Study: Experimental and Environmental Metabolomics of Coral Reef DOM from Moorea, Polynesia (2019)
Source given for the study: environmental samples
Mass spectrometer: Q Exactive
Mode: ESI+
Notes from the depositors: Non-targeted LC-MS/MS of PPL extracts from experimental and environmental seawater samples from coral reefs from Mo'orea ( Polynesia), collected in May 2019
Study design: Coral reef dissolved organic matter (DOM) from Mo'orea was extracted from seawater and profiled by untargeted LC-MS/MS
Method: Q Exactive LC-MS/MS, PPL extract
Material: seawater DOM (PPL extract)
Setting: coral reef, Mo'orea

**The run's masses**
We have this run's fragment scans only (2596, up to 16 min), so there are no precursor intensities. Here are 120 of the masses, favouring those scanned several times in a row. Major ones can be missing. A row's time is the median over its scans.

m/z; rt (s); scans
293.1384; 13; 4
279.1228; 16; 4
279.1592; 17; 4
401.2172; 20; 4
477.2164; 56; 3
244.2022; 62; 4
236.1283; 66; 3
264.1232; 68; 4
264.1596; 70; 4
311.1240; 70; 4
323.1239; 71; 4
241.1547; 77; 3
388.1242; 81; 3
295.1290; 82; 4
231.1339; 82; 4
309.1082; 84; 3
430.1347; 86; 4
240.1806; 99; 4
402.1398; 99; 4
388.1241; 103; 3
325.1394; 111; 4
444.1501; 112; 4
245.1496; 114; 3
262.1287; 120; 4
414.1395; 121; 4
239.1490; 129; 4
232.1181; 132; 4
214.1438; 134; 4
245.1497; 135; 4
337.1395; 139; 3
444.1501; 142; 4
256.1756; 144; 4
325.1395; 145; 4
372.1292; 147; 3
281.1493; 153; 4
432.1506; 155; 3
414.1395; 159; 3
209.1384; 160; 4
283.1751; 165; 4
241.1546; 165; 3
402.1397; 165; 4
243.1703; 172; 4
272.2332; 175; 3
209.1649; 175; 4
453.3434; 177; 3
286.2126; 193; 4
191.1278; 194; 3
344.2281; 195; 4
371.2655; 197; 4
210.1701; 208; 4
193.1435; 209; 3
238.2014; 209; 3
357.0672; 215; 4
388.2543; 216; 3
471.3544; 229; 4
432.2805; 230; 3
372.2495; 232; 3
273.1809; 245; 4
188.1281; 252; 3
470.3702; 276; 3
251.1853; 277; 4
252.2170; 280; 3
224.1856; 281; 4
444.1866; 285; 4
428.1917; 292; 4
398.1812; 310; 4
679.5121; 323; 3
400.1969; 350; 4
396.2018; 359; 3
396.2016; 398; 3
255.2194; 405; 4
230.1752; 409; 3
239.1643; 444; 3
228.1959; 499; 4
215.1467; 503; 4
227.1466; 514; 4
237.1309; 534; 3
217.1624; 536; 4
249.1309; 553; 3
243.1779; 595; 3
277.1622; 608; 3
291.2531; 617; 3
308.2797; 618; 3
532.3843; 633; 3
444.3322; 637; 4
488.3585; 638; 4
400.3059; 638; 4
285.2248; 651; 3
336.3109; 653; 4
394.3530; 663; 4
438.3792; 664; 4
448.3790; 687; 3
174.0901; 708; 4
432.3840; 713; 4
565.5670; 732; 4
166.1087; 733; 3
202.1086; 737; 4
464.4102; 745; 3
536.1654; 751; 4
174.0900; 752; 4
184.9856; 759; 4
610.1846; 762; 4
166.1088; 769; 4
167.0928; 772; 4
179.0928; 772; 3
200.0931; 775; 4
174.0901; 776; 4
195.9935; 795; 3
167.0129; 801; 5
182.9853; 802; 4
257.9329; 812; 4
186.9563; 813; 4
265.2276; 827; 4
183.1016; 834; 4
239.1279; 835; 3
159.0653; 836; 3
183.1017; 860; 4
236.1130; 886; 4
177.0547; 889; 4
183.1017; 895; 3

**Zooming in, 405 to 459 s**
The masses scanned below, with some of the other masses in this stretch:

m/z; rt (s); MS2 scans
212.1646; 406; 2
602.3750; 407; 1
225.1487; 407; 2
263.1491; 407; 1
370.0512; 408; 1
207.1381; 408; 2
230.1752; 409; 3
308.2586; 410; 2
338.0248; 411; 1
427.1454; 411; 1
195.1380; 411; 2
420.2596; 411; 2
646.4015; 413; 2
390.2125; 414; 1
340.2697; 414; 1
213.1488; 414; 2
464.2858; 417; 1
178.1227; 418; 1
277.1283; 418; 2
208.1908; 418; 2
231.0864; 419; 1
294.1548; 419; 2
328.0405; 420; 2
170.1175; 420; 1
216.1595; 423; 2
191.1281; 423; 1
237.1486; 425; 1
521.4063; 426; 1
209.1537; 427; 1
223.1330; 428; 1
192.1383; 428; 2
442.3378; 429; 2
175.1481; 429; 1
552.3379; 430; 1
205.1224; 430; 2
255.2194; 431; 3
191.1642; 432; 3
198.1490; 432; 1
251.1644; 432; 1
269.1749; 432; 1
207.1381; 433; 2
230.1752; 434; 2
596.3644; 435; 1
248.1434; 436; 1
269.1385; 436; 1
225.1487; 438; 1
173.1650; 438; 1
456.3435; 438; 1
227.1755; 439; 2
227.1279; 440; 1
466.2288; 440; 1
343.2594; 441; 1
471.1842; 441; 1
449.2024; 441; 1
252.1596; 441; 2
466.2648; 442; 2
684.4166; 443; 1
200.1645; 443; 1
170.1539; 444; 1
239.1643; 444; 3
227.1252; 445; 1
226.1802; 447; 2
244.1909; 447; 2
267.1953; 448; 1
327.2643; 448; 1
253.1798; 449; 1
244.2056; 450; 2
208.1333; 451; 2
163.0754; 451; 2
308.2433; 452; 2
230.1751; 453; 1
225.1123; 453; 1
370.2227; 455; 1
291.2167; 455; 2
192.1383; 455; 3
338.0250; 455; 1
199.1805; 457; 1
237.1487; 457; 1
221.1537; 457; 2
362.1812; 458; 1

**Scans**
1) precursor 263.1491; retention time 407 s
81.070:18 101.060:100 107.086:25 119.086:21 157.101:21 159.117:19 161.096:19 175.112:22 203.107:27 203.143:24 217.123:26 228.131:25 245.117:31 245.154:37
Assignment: Ion C12H23O6+, likely [M+H]+ of C12H22O6; structure open. A better scan would help confirm this. (p = 0.92).
Peaks:
m/z 161.096 C11H13O+
m/z 119.086 C9H11+
m/z 107.086 C8H11+
m/z 101.060 C5H9O2+
m/z 81.070 C6H9+

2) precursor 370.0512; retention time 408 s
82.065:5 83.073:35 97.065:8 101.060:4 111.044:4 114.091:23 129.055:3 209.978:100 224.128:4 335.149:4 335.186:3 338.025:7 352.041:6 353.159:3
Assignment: Reads as metal adduct ion. (p = 0.50)

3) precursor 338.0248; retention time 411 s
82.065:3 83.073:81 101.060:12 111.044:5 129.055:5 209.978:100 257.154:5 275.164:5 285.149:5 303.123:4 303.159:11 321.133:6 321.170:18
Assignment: Tentative formulas, best first: C15H13ClNO4S+ 0.54. Top candidate: [M+H]+ of C15H12ClNO4S. If C15H13ClNO4S+: peaks explained: 209.978 C9H5ClNOS+, 129.055 C6H9O3+, 111.044 C6H7O2+, 101.060 C5H9O2+. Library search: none.

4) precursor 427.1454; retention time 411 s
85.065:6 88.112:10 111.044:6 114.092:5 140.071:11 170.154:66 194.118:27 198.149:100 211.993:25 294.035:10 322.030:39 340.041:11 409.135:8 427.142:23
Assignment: Low-mass fragments fit 170.154 C10H20NO+, 140.071 C7H10NO2+, 114.092 C6H12NO+, 111.044 C6H7O2+, 88.112 C5H14N+, 85.065 C5H9O+. Tentative formulas, best first: C20H28ClN2O4S+ 0.37; C17H23N4O9+ 0.10. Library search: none.

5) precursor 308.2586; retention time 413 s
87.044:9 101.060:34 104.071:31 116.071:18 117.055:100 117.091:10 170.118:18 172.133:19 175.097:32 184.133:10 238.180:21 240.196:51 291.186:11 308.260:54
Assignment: The ion is C19H34NO2+. A better scan would help confirm this. (p = 0.98).
Peaks:
m/z 308.260 C19H34NO2+ (precursor)
m/z 240.196 C14H26NO2+ (C5H8 lost)
m/z 238.180 C14H24NO2+ (C5H10 lost)
m/z 184.133 C10H18NO2+
m/z 172.133 C9H18NO2+
m/z 170.118 C9H16NO2+
m/z 117.091 C6H13O2+
m/z 116.071 C5H10NO2+
m/z 104.071 C4H10NO2+
m/z 101.060 C5H9O2+
m/z 87.044 C4H7O2+

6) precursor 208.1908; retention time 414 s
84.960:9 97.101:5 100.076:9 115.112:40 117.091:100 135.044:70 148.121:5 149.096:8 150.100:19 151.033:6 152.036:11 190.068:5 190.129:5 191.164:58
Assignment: Ion C10H26NO3+, likely [M+NH4]+ of C10H22O3; structure open.

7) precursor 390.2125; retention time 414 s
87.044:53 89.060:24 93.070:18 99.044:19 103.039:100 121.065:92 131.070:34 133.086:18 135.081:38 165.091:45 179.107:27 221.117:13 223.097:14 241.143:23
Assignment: [M+NH4]+ of C18H28O8; best candidate, uncertain: O=C(O)COCCOCCOCCOCCOCCOc1ccccc1. (p = 0.53).
Ranked candidates for C18H28O8 [M+NH4]+:
53% O=C(O)COCCOCCOCCOCCOCCOc1ccccc1
47% other
Peaks:
m/z 241.143 C13H21O4+
m/z 179.107 C11H15O2+
m/z 165.091 C10H13O2+
m/z 135.081 C9H11O+
m/z 133.086 C6H13O3+
m/z 131.070 C6H11O3+
m/z 121.065 C8H9O+
m/z 103.039 C4H7O3+
m/z 99.044 C5H7O2+
m/z 93.070 C7H9+
m/z 89.060 C4H9O2+
m/z 87.044 C4H7O2+

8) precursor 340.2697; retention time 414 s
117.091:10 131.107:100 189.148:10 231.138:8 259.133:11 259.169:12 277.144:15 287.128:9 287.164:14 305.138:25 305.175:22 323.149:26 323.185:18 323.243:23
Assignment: Ion C16H38NO6+, likely [M+NH4]+ of C16H34O6; structure open.

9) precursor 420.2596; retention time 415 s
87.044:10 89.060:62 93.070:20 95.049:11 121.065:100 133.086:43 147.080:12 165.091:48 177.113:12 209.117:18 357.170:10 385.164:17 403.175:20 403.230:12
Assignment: [M+NH4]+ of C20H34O8, probably OCCOCCOCCOCCOCCOCCOCCOc1ccccc1. (p = 0.75). Likely class: Phenol ethers.
Ranked candidates for C20H34O8 [M+NH4]+:
75% OCCOCCOCCOCCOCCOCCOCCOc1ccccc1
25% other
Peaks:
m/z 209.117 C12H17O3+ from *CCOCCOCCOc1ccccc1
m/z 177.113 C8H17O4+ from *CCOCCOCCOCCO
m/z 165.091 C10H13O2+ from *CCOCCOc1ccccc1
m/z 147.080 C10H11O+
m/z 133.086 C6H13O3+ from *CCOCCOCCO
m/z 121.065 C8H9O+ from *CCOc1ccccc1
m/z 95.049 C6H7O+ from *Oc1ccccc1
m/z 93.070 C7H9+
m/z 89.060 C4H9O2+ from *CCOCCO
m/z 87.044 C4H7O2+

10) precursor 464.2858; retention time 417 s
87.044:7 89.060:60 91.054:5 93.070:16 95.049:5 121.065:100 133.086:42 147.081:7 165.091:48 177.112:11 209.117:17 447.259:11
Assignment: [M+NH4]+ of C22H38O9; best candidate, uncertain: OCCOCCOCCOCCOCCOCCOCCOCCOc1ccccc1. (p = 0.68). Likely class: Phenol ethers.
Ranked candidates for C22H38O9 [M+NH4]+:
68% OCCOCCOCCOCCOCCOCCOCCOCCOc1ccccc1
32% other
Peaks:
m/z 447.259 C22H39O9+ (NH3 lost)
m/z 209.117 C12H17O3+
m/z 177.112 C8H17O4+
m/z 165.091 C10H13O2+
m/z 147.081 C10H11O+
m/z 133.086 C6H13O3+
m/z 121.065 C8H9O+
m/z 95.049 C6H7O+
m/z 93.070 C7H9+
m/z 91.054 C7H7+
m/z 89.060 C4H9O2+
m/z 87.044 C4H7O2+

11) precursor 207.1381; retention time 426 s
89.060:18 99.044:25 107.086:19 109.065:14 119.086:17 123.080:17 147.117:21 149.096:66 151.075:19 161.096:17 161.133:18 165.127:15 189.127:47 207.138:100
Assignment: Ion C13H19O2+, likely [M+H]+ of C13H18O2; structure open. (p = 0.79).
Ranked candidates for C13H18O2 [M+H]+:
7% 4-Oxo-b-ionone, CC(=O)C=CC1=C(C)C(=O)CCC1(C)C
6% CC1=CCC2(O1)C(C)=CC(=O)CC2(C)C
5% 3,5,5-trimethyl-4-[(E)-3-oxobut-1-enyl]cyclohex-3-en-1-one, CC(=O)C=CC1=C(C)CC(=O)CC1(C)C
82% other
Peaks:
m/z 207.138 C13H19O2+ (precursor)
m/z 189.127 C13H17O+ (H2O lost)
m/z 165.127 C11H17O+ (C2H2O lost)
m/z 161.133 C12H17+ (CH2O2 lost)
m/z 161.096 C11H13O+ (C2H6O lost)
m/z 151.075 C9H11O2+ (C4H8 lost)
m/z 149.096 C10H13O+ (C3H6O lost)
m/z 147.117 C11H15+ (C2H4O2 lost)
m/z 123.080 C8H11O+ (C5H8O lost)
m/z 119.086 C9H11+ (C4H8O2 lost)
m/z 109.065 C7H9O+ (C6H10O lost)
m/z 107.086 C8H11+
m/z 99.044 C5H7O2+

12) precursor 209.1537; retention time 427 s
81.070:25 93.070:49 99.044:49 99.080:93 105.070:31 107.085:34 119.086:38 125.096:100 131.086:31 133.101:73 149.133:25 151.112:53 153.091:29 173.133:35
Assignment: The ion is C13H21O2+. (p = 1.00).
Peaks:
m/z 173.133 C13H17+ (2 H2O lost)
m/z 153.091 C9H13O2+ (C4H8 lost)
m/z 151.112 C10H15O+ (C3H6O lost)
m/z 149.133 C11H17+ (C2H4O2 lost)
m/z 133.101 C10H13+ (C3H8O2 lost)
m/z 131.086 C10H11+
m/z 125.096 C8H13O+ (C5H8O lost)
m/z 119.086 C9H11+ (C4H10O2 lost)
m/z 107.085 C8H11+
m/z 105.070 C8H9+
m/z 99.080 C6H11O+
m/z 99.044 C5H7O2+
m/z 93.070 C7H9+
m/z 81.070 C6H9+

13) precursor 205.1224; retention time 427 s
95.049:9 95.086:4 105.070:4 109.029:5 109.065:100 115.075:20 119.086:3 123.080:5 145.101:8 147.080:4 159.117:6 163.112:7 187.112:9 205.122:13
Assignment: The ion is C13H17O2+. (p = 1.00).
Peaks:
m/z 205.122 C13H17O2+ (precursor)
m/z 187.112 C13H15O+ (H2O lost)
m/z 163.112 C11H15O+ (C2H2O lost)
m/z 159.117 C12H15+ (CH2O2 lost)
m/z 147.080 C10H11O+ (C3H6O lost)
m/z 145.101 C11H13+ (C2H4O2 lost)
m/z 123.080 C8H11O+ (C5H6O lost)
m/z 115.075 C6H11O2+ (C7H6 lost)
m/z 109.065 C7H9O+ (C6H8O lost)
m/z 109.029 C6H5O2+ (C7H12 lost)
m/z 95.049 C6H7O+

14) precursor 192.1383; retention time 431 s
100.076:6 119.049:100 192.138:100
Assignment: The ion is C12H18NO+. (p = 1.00). Likely class: Benzene and substituted derivatives.
Peaks:
m/z 192.138 C12H18NO+ (precursor)
m/z 119.049 C8H7O+ (C4H11N lost)
m/z 100.076 C5H10NO+ (C7H8 lost)

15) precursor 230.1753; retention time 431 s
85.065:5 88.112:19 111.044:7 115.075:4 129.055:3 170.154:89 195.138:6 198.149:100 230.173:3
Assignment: Ion C12H24NO3+, likely [M+H]+ of C12H23NO3; structure open. (p = 1.00). Likely class: Fatty Acyls.
Peaks:
m/z 230.173 C12H24NO3+ (precursor)
m/z 198.149 C11H20NO2+ (CH4O lost)
m/z 195.138 C12H19O2+ (H2O + NH3 lost)
m/z 170.154 C10H20NO+ (C2H4O2 lost)
m/z 111.044 C6H7O2+
m/z 88.112 C5H14N+
m/z 85.065 C5H9O+

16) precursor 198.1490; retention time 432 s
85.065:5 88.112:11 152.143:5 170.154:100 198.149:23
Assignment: The ion is C11H20NO2+. May be an in-source fragment. (p = 1.00).
Peaks:
m/z 198.149 C11H20NO2+ (precursor)
m/z 170.154 C10H20NO+ (CO lost)
m/z 152.143 C10H18N+ (CH2O2 lost)
m/z 88.112 C5H14N+
m/z 85.065 C5H9O+

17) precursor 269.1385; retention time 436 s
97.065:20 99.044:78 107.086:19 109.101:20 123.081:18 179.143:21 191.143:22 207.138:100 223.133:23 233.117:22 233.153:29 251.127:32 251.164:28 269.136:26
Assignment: The ion is C14H21O5+. (p = 0.98).
Peaks:
m/z 269.136 C14H21O5+ (precursor)
m/z 251.127 C14H19O4+ (H2O lost)
m/z 233.117 C14H17O3+ (2 H2O lost)
m/z 223.133 C13H19O3+ (CH2O2 lost)
m/z 207.138 C13H19O2+ (CH2O3 lost)
m/z 191.143 C13H19O+ (CH2O4 lost)
m/z 179.143 C12H19O+ (C2H2O4 lost)
m/z 123.081 C8H11O+
m/z 109.101 C8H13+
m/z 107.086 C8H11+
m/z 99.044 C5H7O2+
m/z 97.065 C6H9O+

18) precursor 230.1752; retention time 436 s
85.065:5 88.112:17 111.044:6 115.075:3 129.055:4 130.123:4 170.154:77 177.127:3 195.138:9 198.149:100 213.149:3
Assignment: The ion is C12H24NO3+. (p = 1.00). Likely class: Fatty Acyls.
Peaks:
m/z 198.149 C11H20NO2+ (CH4O lost)
m/z 195.138 C12H19O2+ (H2O + NH3 lost)
m/z 170.154 C10H20NO+ (C2H4O2 lost)
m/z 130.123 C7H16NO+
m/z 111.044 C6H7O2+
m/z 88.112 C5H14N+
m/z 85.065 C5H9O+

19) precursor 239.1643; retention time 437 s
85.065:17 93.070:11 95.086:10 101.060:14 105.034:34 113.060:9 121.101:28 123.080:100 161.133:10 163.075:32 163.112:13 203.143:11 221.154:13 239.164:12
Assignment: Ion C14H23O3+, likely [M+H]+ of C14H22O3; structure open. (p = 0.92).
Peaks:
m/z 239.164 C14H23O3+ (precursor)
m/z 221.154 C14H21O2+ (H2O lost)
m/z 203.143 C14H19O+ (2 H2O lost)
m/z 163.112 C11H15O+ (C3H8O2 lost)
m/z 161.133 C12H17+ (C2H6O3 lost)
m/z 123.080 C8H11O+
m/z 121.101 C9H13+
m/z 113.060 C6H9O2+
m/z 105.034 C7H5O+
m/z 101.060 C5H9O2+
m/z 95.086 C7H11+
m/z 93.070 C7H9+
m/z 85.065 C5H9O+

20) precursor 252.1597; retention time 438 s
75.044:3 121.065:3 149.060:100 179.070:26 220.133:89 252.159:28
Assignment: Ion C14H22NO3+, likely [M+H]+ of C14H21NO3; structure open. (p = 1.00). Likely class: Benzene and substituted derivatives.
Ranked candidates for C14H21NO3 [M+H]+:
14% CCN(CC)C(=O)c1cccc(C(OC)OC)c1 (in silico)
4% N,N-diethyl-4-methoxy-3-(methoxymethyl)benzamide, CCN(CC)C(=O)c1ccc(OC)c(COC)c1
82% other
Peaks:
m/z 252.159 C14H22NO3+ (precursor)
m/z 220.133 C13H18NO2+ (CH4O lost)
m/z 179.070 C10H11O3+ (C4H11N lost)
m/z 149.060 C9H9O2+

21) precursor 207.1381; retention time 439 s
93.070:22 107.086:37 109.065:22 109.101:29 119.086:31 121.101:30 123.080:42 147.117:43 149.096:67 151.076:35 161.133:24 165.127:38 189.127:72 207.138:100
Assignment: The ion is C13H19O2+. (p = 1.00).
Peaks:
m/z 207.138 C13H19O2+ (precursor)
m/z 189.127 C13H17O+ (H2O lost)
m/z 165.127 C11H17O+ (C2H2O lost)
m/z 161.133 C12H17+ (CH2O2 lost)
m/z 151.076 C9H11O2+ (C4H8 lost)
m/z 149.096 C10H13O+ (C3H6O lost)
m/z 147.117 C11H15+ (C2H4O2 lost)
m/z 123.080 C8H11O+ (C5H8O lost)
m/z 121.101 C9H13+ (C4H6O2 lost)
m/z 119.086 C9H11+ (C4H8O2 lost)
m/z 109.101 C8H13+ (C5H6O2 lost)
m/z 109.065 C7H9O+ (C6H10O lost)
m/z 107.086 C8H11+
m/z 93.070 C7H9+

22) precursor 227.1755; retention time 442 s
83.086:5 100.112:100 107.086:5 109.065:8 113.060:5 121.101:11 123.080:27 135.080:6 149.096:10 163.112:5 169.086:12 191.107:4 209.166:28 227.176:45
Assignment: The ion is C12H23N2O2+. (p = 0.95).
Peaks:
m/z 227.176 C12H23N2O2+ (precursor)
m/z 163.112 C11H15O+
m/z 149.096 C10H13O+
m/z 135.080 C9H11O+
m/z 123.080 C8H11O+
m/z 121.101 C9H13+
m/z 113.060 C6H9O2+
m/z 109.065 C7H9O+
m/z 107.086 C8H11+
m/z 100.112 C6H14N+
m/z 83.086 C6H11+

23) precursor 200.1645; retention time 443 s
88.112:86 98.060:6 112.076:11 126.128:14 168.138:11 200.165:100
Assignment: The ion is C11H22NO2+. (p = 0.99).
Peaks:
m/z 200.165 C11H22NO2+ (precursor)
m/z 168.138 C10H18NO+ (CH4O lost)
m/z 126.128 C8H16N+ (C3H6O2 lost)
m/z 112.076 C6H10NO+ (C5H12O lost)
m/z 98.060 C5H8NO+
m/z 88.112 C5H14N+

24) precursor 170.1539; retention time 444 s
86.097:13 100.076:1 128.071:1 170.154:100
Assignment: Ion C10H20NO+, likely [M+H]+ of C10H19NO; structure open. (p = 0.90).
Peaks:
m/z 170.154 C10H20NO+ (precursor)
m/z 100.076 C5H10NO+ (C5H10 lost)
m/z 86.097 C5H12N+ (C5H8O lost)

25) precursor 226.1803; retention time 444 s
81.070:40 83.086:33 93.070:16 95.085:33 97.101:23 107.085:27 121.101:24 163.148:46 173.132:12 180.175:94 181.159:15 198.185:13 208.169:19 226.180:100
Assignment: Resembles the [M+H-H2O]+ spectrum of Brassylic acid (O=C(O)CCCCCCCCCCCC(=O)O, m/z 227.1642); the precursor differs by +HN -O. That gives C13H24NO2+. Suggests O replaced by NH (such as acid to amide). The formula is firmer than the structure.
Peaks:
m/z 226.180 C13H24NO2+ (precursor)
m/z 208.169 C13H22NO+ (H2O lost)
m/z 181.159 C12H21O+ (CH3NO lost)
m/z 180.175 C12H22N+ (CH2O2 lost)
m/z 173.132 C13H17+ (2 H2O + NH3 lost)
m/z 163.148 C12H19+ (CH5NO2 lost)
m/z 121.101 C9H13+
m/z 107.085 C8H11+
m/z 97.101 C7H13+
m/z 95.085 C7H11+
m/z 93.070 C7H9+
m/z 83.086 C6H11+
m/z 81.070 C6H9+

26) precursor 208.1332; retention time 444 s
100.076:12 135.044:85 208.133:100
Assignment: The ion is C12H18NO2+. (p = 1.00). Likely class: Benzene and substituted derivatives.
Peaks:
m/z 208.133 C12H18NO2+ (precursor)
m/z 135.044 C8H7O2+ (C4H11N lost)
m/z 100.076 C5H10NO+

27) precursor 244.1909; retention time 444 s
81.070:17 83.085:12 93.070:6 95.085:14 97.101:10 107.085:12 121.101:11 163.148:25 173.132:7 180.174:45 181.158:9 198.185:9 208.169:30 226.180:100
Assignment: Ion C13H26NO3+, likely [M+H]+ of C13H25NO3; structure open. (p = 0.98). Likely class: Fatty Acyls.
Ranked candidates for C13H25NO3 [M+H]+:
21% 13-amino-13-oxotridecanoic acid, NC(=O)CCCCCCCCCCCC(=O)O (in silico)
79% other
Peaks:
m/z 226.180 C13H24NO2+ (H2O lost)
m/z 208.169 C13H22NO+ (2 H2O lost)
m/z 198.185 C12H24NO+ (CH2O2 lost)
m/z 181.158 C12H21O+ (CH5NO2 lost)
m/z 180.174 C12H22N+ (CH2O2 + H2O lost)
m/z 173.132 C13H17+
m/z 163.148 C12H19+
m/z 121.101 C9H13+
m/z 107.085 C8H11+
m/z 97.101 C7H13+
m/z 95.085 C7H11+
m/z 93.070 C7H9+
m/z 83.085 C6H11+
m/z 81.070 C6H9+

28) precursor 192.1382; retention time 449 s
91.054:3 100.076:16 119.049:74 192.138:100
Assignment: Best structure, with high confidence: DEET, CCN(CC)C(=O)c1cccc(C)c1 (C12H17NO, [M+H]+). (p = 0.94). Likely class: Benzene and substituted derivatives.
Ranked candidates for C12H17NO [M+H]+:
94% DEET, CCN(CC)C(=O)c1cccc(C)c1
6% other
Peaks:
m/z 192.138 C12H18NO+ (precursor)
m/z 119.049 C8H7O+ from *C(=O)c1cccc(C)c1
m/z 100.076 C5H10NO+ from *C(=O)N(CC)CC

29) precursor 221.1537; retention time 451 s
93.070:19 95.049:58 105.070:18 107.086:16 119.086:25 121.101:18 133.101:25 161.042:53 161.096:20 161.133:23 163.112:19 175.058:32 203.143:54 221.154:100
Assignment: The ion is C14H21O2+. (p = 1.00).
Peaks:
m/z 221.154 C14H21O2+ (precursor)
m/z 203.143 C14H19O+ (H2O lost)
m/z 163.112 C11H15O+ (C3H6O lost)
m/z 161.133 C12H17+ (C2H4O2 lost)
m/z 161.096 C11H13O+ (C3H8O lost)
m/z 133.101 C10H13+ (C4H8O2 lost)
m/z 121.101 C9H13+
m/z 119.086 C9H11+
m/z 107.086 C8H11+
m/z 105.070 C8H9+
m/z 95.049 C6H7O+
m/z 93.070 C7H9+

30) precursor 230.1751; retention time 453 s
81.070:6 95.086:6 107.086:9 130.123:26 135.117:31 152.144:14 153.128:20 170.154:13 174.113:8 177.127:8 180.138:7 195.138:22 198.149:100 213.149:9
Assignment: The ion is C12H24NO3+. (p = 1.00). Likely class: Fatty Acyls.
Peaks:
m/z 213.149 C12H21O3+ (NH3 lost)
m/z 198.149 C11H20NO2+ (CH4O lost)
m/z 195.138 C12H19O2+ (H2O + NH3 lost)
m/z 180.138 C11H18NO+
m/z 177.127 C12H17O+ (2 H2O + NH3 lost)
m/z 174.113 C8H16NO3+ (C4H8 lost)
m/z 170.154 C10H20NO+ (C2H4O2 lost)
m/z 153.128 C10H17O+ (C2H7NO2 lost)
m/z 152.144 C10H18N+ (C2H6O3 lost)
m/z 135.117 C10H15+
m/z 130.123 C7H16NO+
m/z 107.086 C8H11+
m/z 95.086 C7H11+
m/z 81.070 C6H9+

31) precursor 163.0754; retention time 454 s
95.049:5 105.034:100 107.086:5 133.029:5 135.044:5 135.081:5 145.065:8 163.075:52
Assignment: The ion is C10H11O2+. (p = 1.00).
Peaks:
m/z 163.075 C10H11O2+ (precursor)
m/z 145.065 C10H9O+ (H2O lost)
m/z 135.081 C9H11O+ (CO lost)
m/z 135.044 C8H7O2+ (C2H4 lost)
m/z 133.029 C8H5O2+ (C2H6 lost)
m/z 107.086 C8H11+ (C2O2 lost)
m/z 105.034 C7H5O+ (C3H6O lost)
m/z 95.049 C6H7O+ (C4H4O lost)

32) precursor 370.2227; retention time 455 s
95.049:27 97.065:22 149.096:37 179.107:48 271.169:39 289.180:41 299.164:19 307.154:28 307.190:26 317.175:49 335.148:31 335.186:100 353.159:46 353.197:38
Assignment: Ion C19H32NO6+, likely [M+NH4]+ of C19H28O6; structure open. (p = 0.91).
Peaks:
m/z 353.197 C19H29O6+ (NH3 lost)
m/z 335.186 C19H27O5+ (H2O + NH3 lost)
m/z 317.175 C19H25O4+ (2 H2O + NH3 lost)
m/z 307.190 C18H27O4+ (CH5NO2 lost)
m/z 307.154 C17H23O5+
m/z 299.164 C19H23O3+
m/z 289.180 C18H25O3+
m/z 271.169 C18H23O2+
m/z 179.107 C11H15O2+
m/z 149.096 C10H13O+
m/z 97.065 C6H9O+
m/z 95.049 C6H7O+

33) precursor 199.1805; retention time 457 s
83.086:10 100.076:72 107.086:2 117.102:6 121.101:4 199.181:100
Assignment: Ion C11H23N2O+, likely [M+H]+ of C11H22N2O; structure open. (p = 0.99).
Peaks:
m/z 199.181 C11H23N2O+ (precursor)
m/z 121.101 C9H13+
m/z 117.102 C5H13N2O+ (C6H10 lost)
m/z 100.076 C5H10NO+ (C6H13N lost)
m/z 83.086 C6H11+

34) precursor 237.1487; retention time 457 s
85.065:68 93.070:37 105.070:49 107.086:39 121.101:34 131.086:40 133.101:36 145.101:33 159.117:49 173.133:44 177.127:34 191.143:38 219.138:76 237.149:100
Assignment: The ion is C14H21O3+. (p = 0.99).
Peaks:
m/z 237.149 C14H21O3+ (precursor)
m/z 219.138 C14H19O2+ (H2O lost)
m/z 191.143 C13H19O+ (CH2O2 lost)
m/z 177.127 C12H17O+ (C2H4O2 lost)
m/z 173.133 C13H17+ (CH2O2 + H2O lost)
m/z 159.117 C12H15+ (C2H6O3 lost)
m/z 145.101 C11H13+ (C3H8O3 lost)
m/z 133.101 C10H13+
m/z 131.086 C10H11+
m/z 121.101 C9H13+
m/z 107.086 C8H11+
m/z 105.070 C8H9+
m/z 93.070 C7H9+
m/z 85.065 C5H9O+

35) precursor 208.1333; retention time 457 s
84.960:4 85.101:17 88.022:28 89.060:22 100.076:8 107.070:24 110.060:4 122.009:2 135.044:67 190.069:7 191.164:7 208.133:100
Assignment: The ion is C12H18NO2+. (p = 1.00). Likely class: Benzene and substituted derivatives.
Peaks:
m/z 208.133 C12H18NO2+ (precursor)
m/z 135.044 C8H7O2+ (C4H11N lost)
m/z 110.060 C6H8NO+ (C6H10O lost)
m/z 100.076 C5H10NO+
m/z 85.101 C6H13+

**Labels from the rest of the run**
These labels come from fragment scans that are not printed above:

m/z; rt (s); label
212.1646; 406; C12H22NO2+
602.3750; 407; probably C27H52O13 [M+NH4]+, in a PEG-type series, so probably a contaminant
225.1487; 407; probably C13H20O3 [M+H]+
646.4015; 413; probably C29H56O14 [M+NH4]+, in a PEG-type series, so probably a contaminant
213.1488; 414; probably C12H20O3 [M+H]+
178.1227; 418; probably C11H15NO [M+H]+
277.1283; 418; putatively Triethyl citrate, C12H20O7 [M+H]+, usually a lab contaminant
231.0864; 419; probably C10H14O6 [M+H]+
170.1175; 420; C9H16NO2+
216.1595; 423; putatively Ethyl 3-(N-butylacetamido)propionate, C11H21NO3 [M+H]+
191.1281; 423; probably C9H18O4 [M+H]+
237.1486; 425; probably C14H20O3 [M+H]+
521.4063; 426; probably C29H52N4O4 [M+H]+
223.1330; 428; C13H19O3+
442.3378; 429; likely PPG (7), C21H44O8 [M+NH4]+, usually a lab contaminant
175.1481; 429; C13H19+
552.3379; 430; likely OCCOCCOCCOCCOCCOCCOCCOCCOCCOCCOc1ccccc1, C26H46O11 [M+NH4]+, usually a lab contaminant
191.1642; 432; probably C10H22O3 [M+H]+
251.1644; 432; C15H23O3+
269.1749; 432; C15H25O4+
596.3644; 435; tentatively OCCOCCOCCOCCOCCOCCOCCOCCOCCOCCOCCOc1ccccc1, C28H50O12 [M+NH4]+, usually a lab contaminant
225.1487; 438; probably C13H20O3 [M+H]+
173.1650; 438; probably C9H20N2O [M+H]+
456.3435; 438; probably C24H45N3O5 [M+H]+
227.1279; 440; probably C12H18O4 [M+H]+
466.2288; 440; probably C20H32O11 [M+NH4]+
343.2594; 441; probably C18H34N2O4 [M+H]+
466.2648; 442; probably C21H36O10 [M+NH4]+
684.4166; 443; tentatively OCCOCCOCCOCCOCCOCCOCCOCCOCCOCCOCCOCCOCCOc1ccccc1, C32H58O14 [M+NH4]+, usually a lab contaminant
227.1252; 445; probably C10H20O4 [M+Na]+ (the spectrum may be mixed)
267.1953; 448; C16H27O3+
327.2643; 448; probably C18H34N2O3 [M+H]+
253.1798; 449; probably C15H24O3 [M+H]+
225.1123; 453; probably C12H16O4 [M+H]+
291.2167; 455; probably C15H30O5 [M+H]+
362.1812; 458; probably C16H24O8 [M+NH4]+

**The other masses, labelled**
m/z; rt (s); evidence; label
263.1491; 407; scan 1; probably C12H22O6 [M+H]+
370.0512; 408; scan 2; probably a metal adduct ion
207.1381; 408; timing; probably [M+H-H2O]+ of the molecule that gives 225.1487 (C13H20O3)
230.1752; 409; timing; probably [M+NH4]+ of the molecule that gives 213.1488 (C12H20O3)
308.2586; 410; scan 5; probably C19H34NO2+
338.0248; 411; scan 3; unknown
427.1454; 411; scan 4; unknown
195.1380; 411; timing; probably [M+H-H2O]+ of the molecule that gives 213.1488 (C12H20O3)
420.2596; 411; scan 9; likely OCCOCCOCCOCCOCCOCCOCCOc1ccccc1, C20H34O8 [M+NH4]+, usually a lab contaminant
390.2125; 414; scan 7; tentatively O=C(O)COCCOCCOCCOCCOCCOc1ccccc1, C18H28O8 [M+NH4]+, usually a lab contaminant
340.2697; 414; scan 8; probably C16H34O6 [M+NH4]+
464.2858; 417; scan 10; tentatively OCCOCCOCCOCCOCCOCCOCCOCCOc1ccccc1, C22H38O9 [M+NH4]+, usually a lab contaminant
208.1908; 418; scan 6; probably C10H22O3 [M+NH4]+
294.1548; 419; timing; probably [M+NH4]+ of the molecule that gives 277.1283 (putatively Triethyl citrate), usually a lab contaminant
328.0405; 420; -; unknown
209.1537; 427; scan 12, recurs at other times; C13H21O2+ (perhaps background, or a peak's tail)
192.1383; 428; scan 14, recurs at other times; C12H18NO+ (perhaps background, or a peak's tail)
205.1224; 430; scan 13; C13H17O2+
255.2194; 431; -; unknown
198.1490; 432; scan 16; C11H20NO2+
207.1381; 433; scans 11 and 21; probably C13H18O2 [M+H]+
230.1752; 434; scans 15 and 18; probably C12H23NO3 [M+H]+
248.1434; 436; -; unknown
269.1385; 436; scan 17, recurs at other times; C14H21O5+ (perhaps background, or a peak's tail)
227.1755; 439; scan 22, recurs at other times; C12H23N2O2+ (perhaps background, or a peak's tail)
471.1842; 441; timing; probably [M+Na]+ of the molecule that gives 466.2288 (C20H32O11)
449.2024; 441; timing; probably [M+H]+ of the molecule that gives 466.2288 (C20H32O11)
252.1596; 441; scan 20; probably C14H21NO3 [M+H]+
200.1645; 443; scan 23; C11H22NO2+
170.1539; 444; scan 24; probably C10H19NO [M+H]+
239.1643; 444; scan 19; probably C14H22O3 [M+H]+
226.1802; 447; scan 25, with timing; probably [M+H-H2O]+ of the molecule that gives 244.1909 (C13H25NO3)
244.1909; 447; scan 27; probably C13H25NO3 [M+H]+
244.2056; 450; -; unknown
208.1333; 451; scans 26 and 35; C12H18NO2+
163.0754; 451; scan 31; C10H11O2+
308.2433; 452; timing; probably [M+NH4]+ of the molecule that gives 291.2167 (C15H30O5)
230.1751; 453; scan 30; C12H24NO3+
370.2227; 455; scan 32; probably C19H28O6 [M+NH4]+
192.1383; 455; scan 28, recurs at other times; DEET, C12H17NO [M+H]+ (perhaps background, or a peak's tail)
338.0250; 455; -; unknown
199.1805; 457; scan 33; probably C11H22N2O [M+H]+
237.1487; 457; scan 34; C14H21O3+
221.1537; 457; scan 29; C14H21O2+

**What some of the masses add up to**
- At 407 s, 2 masses probably come from one molecule, C13H20O3: 225.1487 [M+H]+ and 207.1381 [M+H-H2O]+.
- At 414 s, 3 masses probably come from one molecule, C12H20O3: 213.1488 [M+H]+, 230.1752 [M+NH4]+ and 195.1380 [M+H-H2O]+.
- At 418 s, 2 masses probably come from one molecule, putatively Triethyl citrate (C12H20O7), usually a lab contaminant: 277.1283 [M+H]+ and 294.1548 [M+NH4]+.
- At 440 s, 3 masses probably come from one molecule, C20H32O11: 466.2288 [M+NH4]+, 449.2024 [M+H]+ and 471.1842 [M+Na]+.
- At 447 s, 2 masses probably come from one molecule, C13H25NO3: 244.1909 [M+H]+ and 226.1802 [M+H-H2O]+.
- At 455 s, 2 masses probably come from one molecule, C15H30O5: 291.2167 [M+H]+ and 308.2433 [M+NH4]+.